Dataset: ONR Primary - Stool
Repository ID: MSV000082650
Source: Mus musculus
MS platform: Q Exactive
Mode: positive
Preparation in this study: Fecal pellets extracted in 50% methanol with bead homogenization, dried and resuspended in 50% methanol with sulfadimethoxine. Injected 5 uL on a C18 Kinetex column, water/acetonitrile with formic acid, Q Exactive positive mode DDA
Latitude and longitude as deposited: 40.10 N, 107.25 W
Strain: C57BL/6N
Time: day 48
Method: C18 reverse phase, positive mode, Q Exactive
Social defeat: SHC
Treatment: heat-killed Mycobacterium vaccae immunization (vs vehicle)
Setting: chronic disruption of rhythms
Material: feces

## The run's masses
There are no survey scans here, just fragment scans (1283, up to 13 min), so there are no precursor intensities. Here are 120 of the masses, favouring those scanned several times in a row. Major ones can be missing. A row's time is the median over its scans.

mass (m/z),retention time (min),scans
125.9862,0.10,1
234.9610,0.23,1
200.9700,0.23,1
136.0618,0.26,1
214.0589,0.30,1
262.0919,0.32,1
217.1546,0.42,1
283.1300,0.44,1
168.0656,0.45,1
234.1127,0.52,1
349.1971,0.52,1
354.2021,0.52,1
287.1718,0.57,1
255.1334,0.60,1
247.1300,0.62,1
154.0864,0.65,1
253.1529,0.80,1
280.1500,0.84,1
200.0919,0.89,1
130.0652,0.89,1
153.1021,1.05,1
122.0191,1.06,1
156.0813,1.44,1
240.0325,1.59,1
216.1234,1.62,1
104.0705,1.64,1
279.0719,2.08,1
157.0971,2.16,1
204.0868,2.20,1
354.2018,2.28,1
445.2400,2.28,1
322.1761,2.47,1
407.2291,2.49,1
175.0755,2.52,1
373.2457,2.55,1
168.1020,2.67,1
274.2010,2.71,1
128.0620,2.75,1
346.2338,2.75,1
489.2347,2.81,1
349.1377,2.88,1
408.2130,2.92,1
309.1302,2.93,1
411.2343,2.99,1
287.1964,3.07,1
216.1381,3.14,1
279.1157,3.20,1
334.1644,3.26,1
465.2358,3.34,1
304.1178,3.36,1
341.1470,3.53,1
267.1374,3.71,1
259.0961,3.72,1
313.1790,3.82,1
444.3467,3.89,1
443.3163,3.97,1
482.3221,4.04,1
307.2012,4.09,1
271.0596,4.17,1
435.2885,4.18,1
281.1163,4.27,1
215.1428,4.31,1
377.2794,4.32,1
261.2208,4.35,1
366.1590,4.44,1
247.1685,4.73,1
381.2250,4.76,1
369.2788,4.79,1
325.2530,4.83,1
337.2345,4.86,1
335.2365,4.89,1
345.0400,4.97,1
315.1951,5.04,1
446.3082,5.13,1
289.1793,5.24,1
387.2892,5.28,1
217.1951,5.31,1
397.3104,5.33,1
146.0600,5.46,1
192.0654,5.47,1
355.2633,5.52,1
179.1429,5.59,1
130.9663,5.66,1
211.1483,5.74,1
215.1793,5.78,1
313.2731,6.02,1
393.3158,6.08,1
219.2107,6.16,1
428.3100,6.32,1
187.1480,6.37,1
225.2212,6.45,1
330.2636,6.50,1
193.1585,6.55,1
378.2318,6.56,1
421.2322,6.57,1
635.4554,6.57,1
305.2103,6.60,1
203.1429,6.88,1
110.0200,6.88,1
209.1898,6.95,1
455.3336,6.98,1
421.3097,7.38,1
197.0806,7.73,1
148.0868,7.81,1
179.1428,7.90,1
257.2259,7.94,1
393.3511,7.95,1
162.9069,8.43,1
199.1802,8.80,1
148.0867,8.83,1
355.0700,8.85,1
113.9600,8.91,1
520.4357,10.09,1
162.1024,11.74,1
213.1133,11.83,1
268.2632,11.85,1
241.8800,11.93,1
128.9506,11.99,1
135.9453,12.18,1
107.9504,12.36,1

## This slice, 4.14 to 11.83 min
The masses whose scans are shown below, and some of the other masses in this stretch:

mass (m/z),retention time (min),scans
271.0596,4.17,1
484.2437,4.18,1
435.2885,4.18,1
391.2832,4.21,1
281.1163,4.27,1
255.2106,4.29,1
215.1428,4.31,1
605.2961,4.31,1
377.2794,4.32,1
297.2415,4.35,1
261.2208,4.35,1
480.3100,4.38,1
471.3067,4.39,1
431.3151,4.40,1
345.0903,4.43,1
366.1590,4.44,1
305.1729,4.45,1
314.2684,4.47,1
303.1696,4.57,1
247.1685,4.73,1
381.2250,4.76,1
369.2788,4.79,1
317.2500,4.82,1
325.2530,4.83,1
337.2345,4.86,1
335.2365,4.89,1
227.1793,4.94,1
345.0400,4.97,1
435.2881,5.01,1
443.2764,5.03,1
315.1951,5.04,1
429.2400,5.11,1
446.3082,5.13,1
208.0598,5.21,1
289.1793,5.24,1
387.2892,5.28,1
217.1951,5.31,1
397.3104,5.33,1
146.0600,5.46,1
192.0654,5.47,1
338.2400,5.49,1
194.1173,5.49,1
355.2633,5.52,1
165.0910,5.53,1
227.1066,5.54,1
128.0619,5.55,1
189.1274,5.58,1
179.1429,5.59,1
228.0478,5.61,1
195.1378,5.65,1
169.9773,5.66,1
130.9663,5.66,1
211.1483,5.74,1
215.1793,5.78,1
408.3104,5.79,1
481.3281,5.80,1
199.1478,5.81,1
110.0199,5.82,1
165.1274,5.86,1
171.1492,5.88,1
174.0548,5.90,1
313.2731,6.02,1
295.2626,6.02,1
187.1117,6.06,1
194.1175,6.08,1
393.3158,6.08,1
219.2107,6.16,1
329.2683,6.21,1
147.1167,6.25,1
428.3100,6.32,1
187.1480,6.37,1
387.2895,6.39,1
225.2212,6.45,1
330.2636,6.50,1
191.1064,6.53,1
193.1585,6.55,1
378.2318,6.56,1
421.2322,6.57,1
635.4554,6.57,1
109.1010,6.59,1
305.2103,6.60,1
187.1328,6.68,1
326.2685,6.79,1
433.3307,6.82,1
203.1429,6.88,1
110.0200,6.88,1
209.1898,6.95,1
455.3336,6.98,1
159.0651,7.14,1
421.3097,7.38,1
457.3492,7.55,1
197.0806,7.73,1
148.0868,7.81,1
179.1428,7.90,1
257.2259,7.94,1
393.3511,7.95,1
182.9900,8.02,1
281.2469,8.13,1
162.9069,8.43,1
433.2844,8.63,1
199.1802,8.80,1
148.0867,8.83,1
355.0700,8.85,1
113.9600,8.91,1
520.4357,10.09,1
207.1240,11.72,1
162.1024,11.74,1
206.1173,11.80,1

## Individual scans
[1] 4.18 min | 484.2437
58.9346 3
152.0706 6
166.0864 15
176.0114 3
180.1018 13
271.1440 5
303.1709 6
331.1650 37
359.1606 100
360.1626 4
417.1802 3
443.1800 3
Likely formula C26H33N3O6 ([M+H]+, ion C26H34N3O6+). Confidence 0.93.
Fragment ions: 152.0706 C8H10NO2+; 166.0864 C9H12NO2+; 180.1018 C10H14NO2+; 271.1440 C16H19N2O2+; 303.1709 C17H23N2O3+ (loss of C9H11NO3); 331.1650 C18H23N2O4+ (loss of C8H11NO2); 359.1606 C19H23N2O5+ (loss of C7H11NO)

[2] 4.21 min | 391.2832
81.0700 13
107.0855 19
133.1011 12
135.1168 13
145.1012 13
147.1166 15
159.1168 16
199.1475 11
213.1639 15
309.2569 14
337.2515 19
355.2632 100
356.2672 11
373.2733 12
[M+H-H2O]+ of cholic acid (C24H40O5); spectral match. CC(CCC(=O)O)C1CCC2C3C(O)CC4CC(O)CCC4(C)C3CC(O)C12C.
Fragment ions: 107.0855 C8H11+; 133.1011 C10H13+; 135.1168 C10H15+; 145.1012 C11H13+; 147.1166 C11H15+; 159.1168 C12H15+; 199.1475 C15H19+ (loss of C9H20O4); 213.1639 C16H21+ (loss of C8H18O4); 309.2569 C23H33+; 337.2515 C24H33O+ (loss of 3 H2O); 355.2632 C24H35O2+ (loss of 2 H2O)

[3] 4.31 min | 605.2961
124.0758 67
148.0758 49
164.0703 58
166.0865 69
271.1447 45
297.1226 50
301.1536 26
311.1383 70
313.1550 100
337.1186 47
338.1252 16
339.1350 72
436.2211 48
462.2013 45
Likely formula C33H40N4O7 ([M+H]+, ion C33H41N4O7+). Confidence 0.96.
Fragment ions: 124.0758 C7H10NO+; 148.0758 C9H10NO+; 164.0703 C9H10NO2+; 166.0865 C9H12NO2+; 271.1447 C16H19N2O2+; 297.1226 C17H17N2O3+; 311.1383 C18H19N2O3+; 313.1550 C18H21N2O3+; 337.1186 C19H17N2O4+; 338.1252 C19H18N2O4+•; 339.1350 C19H19N2O4+; 436.2211 C22H32N2O7+•; 462.2013 C26H28N3O5+ (loss of C7H13NO2)

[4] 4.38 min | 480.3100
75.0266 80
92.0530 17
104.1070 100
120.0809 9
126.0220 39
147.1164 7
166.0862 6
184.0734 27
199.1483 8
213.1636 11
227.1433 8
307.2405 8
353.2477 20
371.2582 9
A weak lead: LPC 15:1, C23H46NO7P, [M+H]+. A better scan would help confirm this. Confidence 0.69.
Fragment ions: 104.1070 C5H14NO+; 120.0809 C8H10N+; 147.1164 C11H15+; 166.0862 C9H12NO2+; 184.0734 C5H15NO4P+; 199.1483 C15H19+; 213.1636 C16H21+; 227.1433 C16H19O+; 307.2405 C16H36O3P+ (loss of C7H11NO4)

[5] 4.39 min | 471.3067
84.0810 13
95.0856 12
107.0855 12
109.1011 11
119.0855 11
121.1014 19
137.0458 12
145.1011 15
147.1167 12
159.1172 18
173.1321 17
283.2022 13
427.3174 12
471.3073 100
Neutral losses: CO2 to 427.3174. By mass alone: 173.1321 C13H17+, 159.1172 C12H15+, 147.1167 C11H15+, 145.1011 C11H13+, 137.0458 C5H5N4O+, 121.1014 C9H13+, 119.0855 C9H11+, 109.1011 C8H13+, 107.0855 C8H11+, 95.0856 C7H11+, 84.0810 C5H10N+. Commonly read as 84.0810 (lysine or pipecolate immonium), though other structures fit. Candidate ion formulas, none certain: C24H43N2O7+ 0.35. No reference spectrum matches.

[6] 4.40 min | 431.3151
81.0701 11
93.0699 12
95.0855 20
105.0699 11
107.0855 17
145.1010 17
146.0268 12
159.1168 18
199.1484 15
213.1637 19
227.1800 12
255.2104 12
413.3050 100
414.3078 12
[M+H-2H2O]+ of C27H46O6; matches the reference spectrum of CC(CCCC(CO)C(=O)O)C1CCC2C3C(O)CC4CC(O)CCC4(C)C3CC(O)C12C.
Fragment ions: 95.0855 C7H11+; 105.0699 C8H9+; 107.0855 C8H11+; 145.1010 C11H13+; 159.1168 C12H15+; 199.1484 C15H19+; 213.1637 C16H21+; 227.1800 C17H23+; 255.2104 C19H27+ (loss of C8H16O4); 413.3050 C27H41O3+ (loss of H2O)

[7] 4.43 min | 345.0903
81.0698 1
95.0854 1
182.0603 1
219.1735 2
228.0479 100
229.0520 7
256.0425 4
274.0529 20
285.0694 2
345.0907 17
Best formula C17H16N2O4S as [M+H]+; not identified further.
Fragment ions: 228.0479 C13H10NOS+ (loss of C4H7NO3); 256.0425 C14H10NO2S+ (loss of C3H7NO2); 274.0529 C14H12NO3S+ (loss of C3H5NO); 345.0907 C17H17N2O4S+ precursor

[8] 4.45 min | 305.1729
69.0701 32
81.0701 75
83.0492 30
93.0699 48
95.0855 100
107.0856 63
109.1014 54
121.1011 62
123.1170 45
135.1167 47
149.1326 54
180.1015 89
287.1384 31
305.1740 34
By mass alone: 149.1326 C11H17+, 135.1167 C10H15+, 123.1170 C9H15+, 121.1011 C9H13+, 109.1014 C8H13+, 107.0856 C8H11+, 95.0855 C7H11+, 93.0699 C7H9+, 83.0492 C5H7O+, 81.0701 C6H9+, 69.0701 C5H9+. No formula scored well. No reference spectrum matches.

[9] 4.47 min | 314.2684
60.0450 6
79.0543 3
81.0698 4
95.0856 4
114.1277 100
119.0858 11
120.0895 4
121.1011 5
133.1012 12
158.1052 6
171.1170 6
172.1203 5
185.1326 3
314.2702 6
Tentative composition C18H36NO3+. Confidence 0.90.
Fragment ions: 60.0450 C2H6NO+; 95.0856 C7H11+; 114.1277 C7H16N+; 119.0858 C9H11+; 121.1011 C9H13+; 133.1012 C10H13+; 171.1170 C13H15+; 314.2702 C18H36NO3+ precursor

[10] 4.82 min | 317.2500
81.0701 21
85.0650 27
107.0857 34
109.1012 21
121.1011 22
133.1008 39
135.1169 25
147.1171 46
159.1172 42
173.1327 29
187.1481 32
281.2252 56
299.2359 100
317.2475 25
By mass alone: 109.1012 C8H13+, 107.0857 C8H11+, 85.0650 C5H9O+, 81.0701 C6H9+. No formula scored well. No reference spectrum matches.

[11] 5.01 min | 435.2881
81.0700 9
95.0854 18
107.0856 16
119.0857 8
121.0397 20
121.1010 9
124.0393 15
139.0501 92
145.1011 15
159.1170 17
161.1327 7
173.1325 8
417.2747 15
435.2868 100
Tentative composition C27H40NaO3+. This ion alone may not settle the call.

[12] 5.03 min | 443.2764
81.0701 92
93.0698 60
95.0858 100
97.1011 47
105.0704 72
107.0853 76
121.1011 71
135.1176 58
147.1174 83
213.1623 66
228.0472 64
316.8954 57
Tentative composition C25H40NaO5+. Confidence 0.55.
Fragment ions: 81.0701 C6H9+; 93.0698 C7H9+; 95.0858 C7H11+; 97.1011 C7H13+; 105.0704 C8H9+; 107.0853 C8H11+; 121.1011 C9H13+; 135.1176 C10H15+; 147.1174 C11H15+

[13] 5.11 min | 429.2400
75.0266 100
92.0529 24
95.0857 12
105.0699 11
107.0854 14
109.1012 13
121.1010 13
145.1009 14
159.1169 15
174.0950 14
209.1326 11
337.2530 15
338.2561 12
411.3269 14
By mass alone: 159.1169 C12H15+, 145.1009 C11H13+, 121.1010 C9H13+, 109.1012 C8H13+, 107.0854 C8H11+, 105.0699 C8H9+, 95.0857 C7H11+. No formula scored well. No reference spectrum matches.

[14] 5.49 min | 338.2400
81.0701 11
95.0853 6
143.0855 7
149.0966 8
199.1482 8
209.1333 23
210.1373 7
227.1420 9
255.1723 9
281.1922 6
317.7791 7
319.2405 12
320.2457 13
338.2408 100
By mass alone: 95.0853 C7H11+, 81.0701 C6H9+. No formula scored well. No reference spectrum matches.

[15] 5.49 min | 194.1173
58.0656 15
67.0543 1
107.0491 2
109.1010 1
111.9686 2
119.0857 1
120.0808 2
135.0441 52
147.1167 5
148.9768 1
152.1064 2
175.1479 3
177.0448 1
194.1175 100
Tentatively (4-carboxyphenyl)methyl-trimethylazanium, C[N+](C)(C)Cc1ccc(C(=O)O)cc1 (C11H16NO2, [M]+). Confidence 0.57.
Structure candidates for C11H16NO2 [M]+, most likely first: 57% (4-carboxyphenyl)methyl-trimethylazanium, C[N+](C)(C)Cc1ccc(C(=O)O)cc1; 6% (3-carboxyphenyl)methyl-trimethylazanium, C[N+](C)(C)Cc1cccc(C(=O)O)c1; 37% none of these
Fragment ions: 58.0656 C3H8N+ (loss of C8H8O2); 135.0441 C8H7O2+ (loss of C3H9N); 194.1175 C11H16NO2+ precursor

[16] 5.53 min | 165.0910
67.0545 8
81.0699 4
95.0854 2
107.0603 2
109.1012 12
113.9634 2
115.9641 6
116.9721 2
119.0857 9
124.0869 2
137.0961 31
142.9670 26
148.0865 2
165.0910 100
Tentatively Duroquinone, CC1=C(C)C(=O)C(C)=C(C)C1=O (C10H12O2, [M+H]+). Confidence 0.60.
Structure candidates for C10H12O2 [M+H]+, most likely first: 60% Duroquinone, CC1=C(C)C(=O)C(C)=C(C)C1=O; 4% CC1=C2CCC(C)C=C2OC1=O; 36% none of these
Fragment ions: 67.0545 C5H7+ (loss of C5H6O2); 81.0699 C6H9+ (loss of C4H4O2); 95.0854 C7H11+ (loss of C3H2O2); 109.1012 C8H13+ (loss of C2O2); 119.0857 C9H11+ (loss of CH2O2); 137.0961 C9H13O+ (loss of CO); 165.0910 C10H13O2+ precursor

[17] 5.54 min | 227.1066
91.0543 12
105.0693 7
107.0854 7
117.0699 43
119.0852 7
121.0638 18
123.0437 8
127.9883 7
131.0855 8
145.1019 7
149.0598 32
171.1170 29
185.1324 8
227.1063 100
Tentative composition C15H15O2+. Confidence 0.84.
Structure candidates for C15H14O2 [M+H]+, most likely first: 10% 7-Hydroxyflavan, Oc1ccc2c(c1)OC(c1ccccc1)CC2; 6% 4-[(1S)-1-phenylprop-2-enyl]benzene-1,3-diol, C=CC(c1ccccc1)c1ccc(O)cc1O; 4% 4-[(1S)-1-phenylprop-2-enyl]benzene-1,2-diol, C=CC(c1ccccc1)c1ccc(O)c(O)c1; 3% 1-(furan-3-yl)-5-phenylpent-2-en-1-one, O=C(C=CCCc1ccccc1)c1ccoc1; 77% none of these
Fragment ions: 91.0543 C7H7+ (loss of C8H8O2); 105.0693 C8H9+ (loss of C7H6O2); 107.0854 C8H11+ (loss of C7H4O2); 117.0699 C9H9+ (loss of C6H6O2); 119.0852 C9H11+ (loss of C6H4O2); 121.0638 C8H9O+ (loss of C7H6O); 123.0437 C7H7O2+ (loss of C8H8); 131.0855 C10H11+ (loss of C5H4O2); 145.1019 C11H13+ (loss of C4H2O2); 149.0598 C9H9O2+ (loss of C6H6); 171.1170 C13H15+ (loss of C2O2); 227.1063 C15H15O2+ precursor

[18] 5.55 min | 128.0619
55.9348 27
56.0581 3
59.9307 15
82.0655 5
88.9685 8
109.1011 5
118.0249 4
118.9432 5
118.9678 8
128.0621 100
Likely inorganic or metal-containing ion. Confidence 0.80.

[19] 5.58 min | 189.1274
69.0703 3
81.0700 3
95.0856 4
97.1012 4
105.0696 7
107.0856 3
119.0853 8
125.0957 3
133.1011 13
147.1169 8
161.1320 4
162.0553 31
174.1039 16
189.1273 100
Ion formula C13H17O+; adduct and structure open. Confidence 0.98.
Fragment ions: 69.0703 C5H9+ (loss of C8H8O); 81.0700 C6H9+ (loss of C7H8O); 95.0856 C7H11+ (loss of C6H6O); 97.1012 C7H13+ (loss of C6H4O); 105.0696 C8H9+ (loss of C5H8O); 107.0856 C8H11+ (loss of C5H6O); 119.0853 C9H11+ (loss of C4H6O); 125.0957 C8H13O+ (loss of C5H4); 133.1011 C10H13+ (loss of C3H4O); 147.1169 C11H15+ (loss of C2H2O); 161.1320 C12H17+ (loss of CO); 174.1039 C12H14O+•; 189.1273 C13H17O+ precursor

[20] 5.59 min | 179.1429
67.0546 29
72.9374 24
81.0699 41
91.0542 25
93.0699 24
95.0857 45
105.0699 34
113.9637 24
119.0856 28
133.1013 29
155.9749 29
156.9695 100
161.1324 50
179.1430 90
Ion formula C12H19O+; adduct and structure open. Confidence 1.00.
Fragment ions: 67.0546 C5H7+ (loss of C7H12O); 81.0699 C6H9+ (loss of C6H10O); 91.0542 C7H7+ (loss of C5H12O); 93.0699 C7H9+ (loss of C5H10O); 95.0857 C7H11+ (loss of C5H8O); 105.0699 C8H9+ (loss of C4H10O); 119.0856 C9H11+ (loss of C3H8O); 133.1013 C10H13+ (loss of C2H6O); 161.1324 C12H17+ (loss of H2O); 179.1430 C12H19O+ precursor

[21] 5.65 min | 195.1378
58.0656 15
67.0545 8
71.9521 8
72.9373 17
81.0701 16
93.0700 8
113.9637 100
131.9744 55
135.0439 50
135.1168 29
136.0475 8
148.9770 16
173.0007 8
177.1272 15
Likely formula C12H18O2 ([M+H]+, ion C12H19O2+). Much of the strong signal is not assigned to this ion.

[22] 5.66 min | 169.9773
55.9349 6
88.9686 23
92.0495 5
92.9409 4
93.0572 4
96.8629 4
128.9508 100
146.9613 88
Likely inorganic or metal-containing ion. Confidence 0.80.

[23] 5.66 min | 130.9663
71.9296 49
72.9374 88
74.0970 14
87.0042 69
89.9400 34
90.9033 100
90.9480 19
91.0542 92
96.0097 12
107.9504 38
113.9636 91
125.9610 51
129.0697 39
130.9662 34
Likely inorganic or metal-containing ion. Confidence 0.80.

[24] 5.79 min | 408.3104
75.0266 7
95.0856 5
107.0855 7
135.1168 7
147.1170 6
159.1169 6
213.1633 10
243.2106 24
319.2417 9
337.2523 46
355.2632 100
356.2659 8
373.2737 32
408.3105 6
Tentatively 7alpha-hydroxy-3-oxo-5beta-cholan-24-oate, CC(CCC(=O)O)C1CCC2C3C(O)CC4CC(=O)CCC4(C)C3CCC12C or a related isomer (C24H38O4, [M+NH4]+). Confidence 0.67. Likely class: Steroids and steroid derivatives.
Fragment ions: 95.0856 C7H11+; 107.0855 C8H11+; 135.1168 C10H15+; 147.1170 C11H15+; 159.1169 C12H15+; 213.1633 C16H21+; 243.2106 C18H27+ (loss of C6H15NO4); 319.2417 C24H31+; 337.2523 C24H33O+; 355.2632 C24H35O2+ (loss of 2 H2O + NH3); 373.2737 C24H37O3+ (loss of H2O + NH3); 408.3105 C24H42NO4+ precursor

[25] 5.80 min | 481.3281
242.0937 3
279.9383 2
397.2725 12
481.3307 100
Likely formula C29H46O4 ([M+Na]+, ion C29H46NaO4+). This ion alone may not settle the call. Confidence 0.87.

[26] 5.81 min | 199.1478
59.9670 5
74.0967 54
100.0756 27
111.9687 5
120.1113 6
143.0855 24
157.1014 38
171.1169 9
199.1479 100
Ion formula C15H19+; adduct and structure open.

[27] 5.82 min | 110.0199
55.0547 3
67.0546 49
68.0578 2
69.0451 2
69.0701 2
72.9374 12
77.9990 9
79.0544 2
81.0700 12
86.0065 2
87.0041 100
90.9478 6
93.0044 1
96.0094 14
No formula scored well. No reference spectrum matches.

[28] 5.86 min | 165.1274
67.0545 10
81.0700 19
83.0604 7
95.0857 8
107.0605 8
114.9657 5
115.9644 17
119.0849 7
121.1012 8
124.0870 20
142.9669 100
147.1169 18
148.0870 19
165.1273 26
Tentative composition C11H17O+. This ion alone may not settle the call.

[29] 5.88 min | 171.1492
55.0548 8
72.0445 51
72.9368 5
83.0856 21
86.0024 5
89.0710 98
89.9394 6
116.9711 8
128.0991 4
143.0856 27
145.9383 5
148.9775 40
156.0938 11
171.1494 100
Tentatively 3-Cyclohexyl-1,1-dimethylurea, CN(C)C(=O)NC1CCCCC1 (C9H18N2O, [M+H]+). Confidence 0.54.
Structure candidates for C9H18N2O [M+H]+, most likely first: 54% 3-Cyclohexyl-1,1-dimethylurea, CN(C)C(=O)NC1CCCCC1; 46% none of these
Fragment ions: 55.0548 C4H7+ (loss of C5H12N2O); 72.0445 C3H6NO+ (loss of C6H13N); 83.0856 C6H11+ (loss of C3H8N2O); 89.0710 C3H9N2O+ (loss of C6H10); 171.1494 C9H19N2O+ precursor

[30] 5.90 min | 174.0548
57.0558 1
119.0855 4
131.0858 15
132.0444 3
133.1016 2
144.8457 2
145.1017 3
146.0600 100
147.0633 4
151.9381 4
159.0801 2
Likely formula C10H7NO2 ([M+H]+, ion C10H8NO2+). A better scan would help confirm this. Confidence 0.81.
Structure candidates, most likely first: 16% (2-oxo-2,3-dihydro-1H-indol-3-yl)acetic acid, O=C(O)CC1C(O)=Nc2ccccc21 as [M+H-H2O]+; 8% N-Phenylmaleimide, O=C1C=CC(=O)N1c1ccccc1 as [M+H]+; 4% 2-quinolinecarboxylic acid, O=C(O)c1ccc2ccccc2n1 as [M+H]+; 72% none of these
Fragment ions: 146.0600 C9H8NO+ (loss of CO)

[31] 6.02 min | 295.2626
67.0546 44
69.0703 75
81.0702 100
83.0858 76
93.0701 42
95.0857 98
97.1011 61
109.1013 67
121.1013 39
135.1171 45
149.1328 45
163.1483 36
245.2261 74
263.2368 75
A weak lead: FA 18:1;O methyl ester, C19H36O3, [M+H-H2O]+. Confidence 0.66.
Fragment ions: 67.0546 C5H7+; 69.0703 C5H9+; 81.0702 C6H9+; 83.0858 C6H11+; 93.0701 C7H9+; 95.0857 C7H11+; 97.1011 C7H13+ (loss of C12H22O2); 109.1013 C8H13+ (loss of C11H22O2); 121.1013 C9H13+ (loss of C10H22O2); 135.1171 C10H15+ (loss of C9H20O2); 149.1328 C11H17+ (loss of C8H18O2); 163.1483 C12H19+ (loss of C7H16O2); 245.2261 C18H29+; 263.2368 C18H31O+ (loss of CH4O)

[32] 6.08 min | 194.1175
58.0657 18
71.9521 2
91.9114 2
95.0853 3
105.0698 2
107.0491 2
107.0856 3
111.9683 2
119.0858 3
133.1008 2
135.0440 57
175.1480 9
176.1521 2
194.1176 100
Tentatively (4-carboxyphenyl)methyl-trimethylazanium, C[N+](C)(C)Cc1ccc(C(=O)O)cc1 (C11H16NO2, [M]+). Confidence 0.55.
Structure candidates for C11H16NO2 [M]+, most likely first: 55% (4-carboxyphenyl)methyl-trimethylazanium, C[N+](C)(C)Cc1ccc(C(=O)O)cc1; 6% (3-carboxyphenyl)methyl-trimethylazanium, C[N+](C)(C)Cc1cccc(C(=O)O)c1; 39% none of these
Fragment ions: 58.0657 C3H8N+ (loss of C8H8O2); 95.0853 C7H11+ (loss of C4H5NO2); 107.0856 C8H11+ (loss of C3H5NO2); 119.0858 C9H11+ (loss of C2H5NO2); 133.1008 C10H13+ (loss of CH3NO2); 135.0440 C8H7O2+ (loss of C3H9N); 194.1176 C11H16NO2+ precursor

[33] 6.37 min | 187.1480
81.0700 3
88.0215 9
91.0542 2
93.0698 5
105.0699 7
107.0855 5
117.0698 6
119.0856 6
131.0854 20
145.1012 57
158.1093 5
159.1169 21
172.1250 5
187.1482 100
Ion formula C14H19+; adduct and structure open. Confidence 1.00.
Fragment ions: 81.0700 C6H9+ (loss of C8H10); 93.0698 C7H9+ (loss of C7H10); 105.0699 C8H9+ (loss of C6H10); 107.0855 C8H11+ (loss of C6H8); 117.0698 C9H9+ (loss of C5H10); 119.0856 C9H11+ (loss of C5H8); 131.0854 C10H11+ (loss of C4H8); 145.1012 C11H13+ (loss of C3H6); 159.1169 C12H15+ (loss of C2H4); 187.1482 C14H19+ precursor

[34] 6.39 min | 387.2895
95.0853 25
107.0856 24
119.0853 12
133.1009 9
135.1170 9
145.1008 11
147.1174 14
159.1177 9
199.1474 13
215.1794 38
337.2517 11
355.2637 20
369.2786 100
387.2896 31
Ion formula C25H39O3+; adduct and structure open. Confidence 1.00.
Fragment ions: 95.0853 C7H11+; 107.0856 C8H11+; 119.0853 C9H11+; 133.1009 C10H13+; 135.1170 C10H15+; 145.1008 C11H13+; 147.1174 C11H15+; 159.1177 C12H15+; 199.1474 C15H19+ (loss of C10H20O3); 215.1794 C16H23+ (loss of C9H16O3); 337.2517 C24H33O+; 355.2637 C24H35O2+ (loss of CH4O); 369.2786 C25H37O2+ (loss of H2O); 387.2896 C25H39O3+ precursor

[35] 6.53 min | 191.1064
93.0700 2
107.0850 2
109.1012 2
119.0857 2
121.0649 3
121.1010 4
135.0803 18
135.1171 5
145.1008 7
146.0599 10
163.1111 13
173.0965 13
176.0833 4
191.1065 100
Ion formula C12H15O2+; adduct and structure open. Confidence 0.99.
Fragment ions: 93.0700 C7H9+ (loss of C5H6O2); 107.0850 C8H11+ (loss of C4H4O2); 109.1012 C8H13+ (loss of C4H2O2); 119.0857 C9H11+ (loss of C3H4O2); 121.0649 C8H9O+ (loss of C4H6O); 121.1010 C9H13+ (loss of C3H2O2); 135.0803 C9H11O+ (loss of C3H4O); 135.1171 C10H15+ (loss of C2O2); 145.1008 C11H13+ (loss of CH2O2); 163.1111 C11H15O+ (loss of CO); 173.0965 C12H13O+ (loss of H2O); 176.0833 C11H12O2+•; 191.1065 C12H15O2+ precursor

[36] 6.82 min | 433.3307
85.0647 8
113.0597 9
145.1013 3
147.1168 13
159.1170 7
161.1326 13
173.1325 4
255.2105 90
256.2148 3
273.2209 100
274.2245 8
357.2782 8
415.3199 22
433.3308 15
Tentatively Barbourgenin, CC1C2C(CC3C4CCC5CC(O)CCC5(C)C4CCC32C)OC12CCC(CO)CO2 or a related isomer (C27H44O4, [M+H]+). Confidence 0.50.
Fragment ions: 85.0647 C5H9O+; 113.0597 C6H9O2+; 147.1168 C11H15+; 159.1170 C12H15+; 161.1326 C12H17+; 255.2105 C19H27+ (loss of C8H18O4); 273.2209 C19H29O+ (loss of C8H16O3); 357.2782 C24H37O2+ (loss of C3H8O2); 415.3199 C27H43O3+ (loss of H2O); 433.3308 C27H45O4+ precursor

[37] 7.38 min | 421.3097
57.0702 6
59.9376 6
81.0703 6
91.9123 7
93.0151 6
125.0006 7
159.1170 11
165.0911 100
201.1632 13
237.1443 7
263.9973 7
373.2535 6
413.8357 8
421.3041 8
Tentative composition C29H41O2+. Confidence 0.81.
Structure candidates for C29H40O2 [M+H]+, most likely first: 19% CC(C)=CCCC(C)=CC=CC(C)=CC=CC1(C)CCc2c(C)c(O)c(C)c(C)c2O1; 81% none of these
Fragment ions: 57.0702 C4H9+; 81.0703 C6H9+; 159.1170 C12H15+; 165.0911 C10H13O2+; 201.1632 C15H21+; 373.2535 C27H33O+

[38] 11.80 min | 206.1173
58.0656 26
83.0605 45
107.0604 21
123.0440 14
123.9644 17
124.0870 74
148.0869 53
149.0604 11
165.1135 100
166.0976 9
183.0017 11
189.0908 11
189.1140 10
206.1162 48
Tentative composition C12H16NO2+. The call may need more than this one scan.

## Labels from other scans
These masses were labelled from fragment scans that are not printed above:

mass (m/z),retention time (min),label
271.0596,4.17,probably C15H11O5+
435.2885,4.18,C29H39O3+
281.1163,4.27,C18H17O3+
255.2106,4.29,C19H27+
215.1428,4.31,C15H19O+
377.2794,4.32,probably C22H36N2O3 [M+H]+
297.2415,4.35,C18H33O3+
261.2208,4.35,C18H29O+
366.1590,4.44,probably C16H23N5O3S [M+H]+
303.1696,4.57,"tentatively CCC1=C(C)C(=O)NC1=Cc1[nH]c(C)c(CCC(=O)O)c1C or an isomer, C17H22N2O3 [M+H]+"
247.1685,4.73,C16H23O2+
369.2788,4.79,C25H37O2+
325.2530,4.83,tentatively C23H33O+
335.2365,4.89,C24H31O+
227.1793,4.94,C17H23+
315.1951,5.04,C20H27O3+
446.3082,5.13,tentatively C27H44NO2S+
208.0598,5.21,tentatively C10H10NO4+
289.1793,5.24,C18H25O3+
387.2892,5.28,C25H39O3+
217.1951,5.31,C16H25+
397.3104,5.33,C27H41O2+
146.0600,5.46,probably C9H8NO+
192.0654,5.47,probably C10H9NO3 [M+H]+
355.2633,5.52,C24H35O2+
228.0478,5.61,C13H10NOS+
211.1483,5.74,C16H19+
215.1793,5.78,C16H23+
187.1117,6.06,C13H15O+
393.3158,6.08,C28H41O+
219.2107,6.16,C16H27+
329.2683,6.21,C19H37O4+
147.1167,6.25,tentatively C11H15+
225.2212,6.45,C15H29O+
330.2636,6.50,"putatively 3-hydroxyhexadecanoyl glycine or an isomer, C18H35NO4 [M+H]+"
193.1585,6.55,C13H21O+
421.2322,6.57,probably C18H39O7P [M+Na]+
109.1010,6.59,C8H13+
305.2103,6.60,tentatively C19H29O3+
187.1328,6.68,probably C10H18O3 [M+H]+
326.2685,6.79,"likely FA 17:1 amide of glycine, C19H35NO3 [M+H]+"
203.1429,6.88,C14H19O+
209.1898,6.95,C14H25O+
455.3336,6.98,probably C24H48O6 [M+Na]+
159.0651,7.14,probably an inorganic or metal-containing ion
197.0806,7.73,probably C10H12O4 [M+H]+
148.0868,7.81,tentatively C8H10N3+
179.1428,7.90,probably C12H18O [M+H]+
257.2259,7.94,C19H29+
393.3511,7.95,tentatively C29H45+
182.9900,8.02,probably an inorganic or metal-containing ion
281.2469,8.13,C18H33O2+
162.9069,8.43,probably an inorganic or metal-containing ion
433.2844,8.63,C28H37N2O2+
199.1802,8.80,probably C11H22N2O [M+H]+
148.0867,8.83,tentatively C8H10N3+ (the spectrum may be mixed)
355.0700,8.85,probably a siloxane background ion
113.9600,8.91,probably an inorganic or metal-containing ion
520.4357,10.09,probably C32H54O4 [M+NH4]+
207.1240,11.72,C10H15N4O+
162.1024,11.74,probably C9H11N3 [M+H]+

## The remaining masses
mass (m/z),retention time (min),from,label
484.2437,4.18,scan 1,probably C26H33N3O6 [M+H]+
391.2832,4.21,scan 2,"putatively cholic acid, C24H40O5 [M+H-H2O]+"
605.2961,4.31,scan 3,probably C33H40N4O7 [M+H]+
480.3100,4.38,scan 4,"tentatively LPC 15:1, C23H46NO7P [M+H]+"
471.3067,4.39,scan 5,no label
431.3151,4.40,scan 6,"putatively CC(CCCC(CO)C(=O)O)C1CCC2C3C(O)CC4CC(O)CCC4(C)C3CC(O)C12C, C27H46O6 [M+H-2H2O]+"
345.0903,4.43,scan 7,probably C17H16N2O4S [M+H]+
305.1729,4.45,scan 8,no label
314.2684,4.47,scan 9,tentatively C18H36NO3+
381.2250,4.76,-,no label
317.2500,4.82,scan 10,no label
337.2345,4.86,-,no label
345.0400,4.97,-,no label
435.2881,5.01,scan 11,tentatively C27H40NaO3+
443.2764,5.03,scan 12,tentatively C25H40NaO5+
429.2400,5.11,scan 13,no label
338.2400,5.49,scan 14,no label
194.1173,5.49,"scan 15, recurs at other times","tentatively (4-carboxyphenyl)methyl-trimethylazanium, C11H16NO2 [M]+, usually a lab contaminant (perhaps background, or a peak's tail)"
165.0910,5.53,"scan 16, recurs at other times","tentatively Duroquinone, C10H12O2 [M+H]+ (perhaps background, or a peak's tail)"
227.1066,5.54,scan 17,tentatively C15H15O2+
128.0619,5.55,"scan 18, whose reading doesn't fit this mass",no label
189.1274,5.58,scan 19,C13H17O+
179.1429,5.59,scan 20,C12H19O+
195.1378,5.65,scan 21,probably C12H18O2 [M+H]+ (the spectrum may be mixed)
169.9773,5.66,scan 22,probably an inorganic or metal-containing ion
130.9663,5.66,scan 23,probably an inorganic or metal-containing ion
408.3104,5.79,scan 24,"tentatively 7alpha-hydroxy-3-oxo-5beta-cholan-24-oate or an isomer, C24H38O4 [M+NH4]+"
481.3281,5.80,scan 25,probably C29H46O4 [M+Na]+
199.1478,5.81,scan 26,probably C15H19+
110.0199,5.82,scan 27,no label
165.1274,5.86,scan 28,tentatively C11H17O+
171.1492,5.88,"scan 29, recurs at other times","tentatively 3-Cyclohexyl-1,1-dimethylurea, C9H18N2O [M+H]+ (perhaps background, or a peak's tail)"
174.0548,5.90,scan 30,probably C10H7NO2 [M+H]+
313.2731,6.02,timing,probably [M+H]+ of the molecule that gives 295.2626 (tentatively FA 18:1;O methyl ester)
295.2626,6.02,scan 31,"tentatively FA 18:1;O methyl ester, C19H36O3 [M+H-H2O]+"
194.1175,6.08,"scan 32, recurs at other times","tentatively (4-carboxyphenyl)methyl-trimethylazanium, C11H16NO2 [M]+, usually a lab contaminant (perhaps background, or a peak's tail)"
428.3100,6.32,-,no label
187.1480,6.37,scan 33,C14H19+
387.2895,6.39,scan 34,C25H39O3+
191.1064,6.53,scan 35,C12H15O2+
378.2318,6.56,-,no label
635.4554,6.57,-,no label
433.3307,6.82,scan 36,"tentatively Barbourgenin or an isomer, C27H44O4 [M+H]+"
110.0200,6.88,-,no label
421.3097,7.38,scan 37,tentatively C29H41O2+
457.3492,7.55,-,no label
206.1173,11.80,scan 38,tentatively C12H16NO2+

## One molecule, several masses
- At 6.02 min, 2 masses probably come from one molecule, tentatively FA 18:1;O methyl ester (C19H36O3): 295.2626 [M+H-H2O]+ and 313.2731 [M+H]+.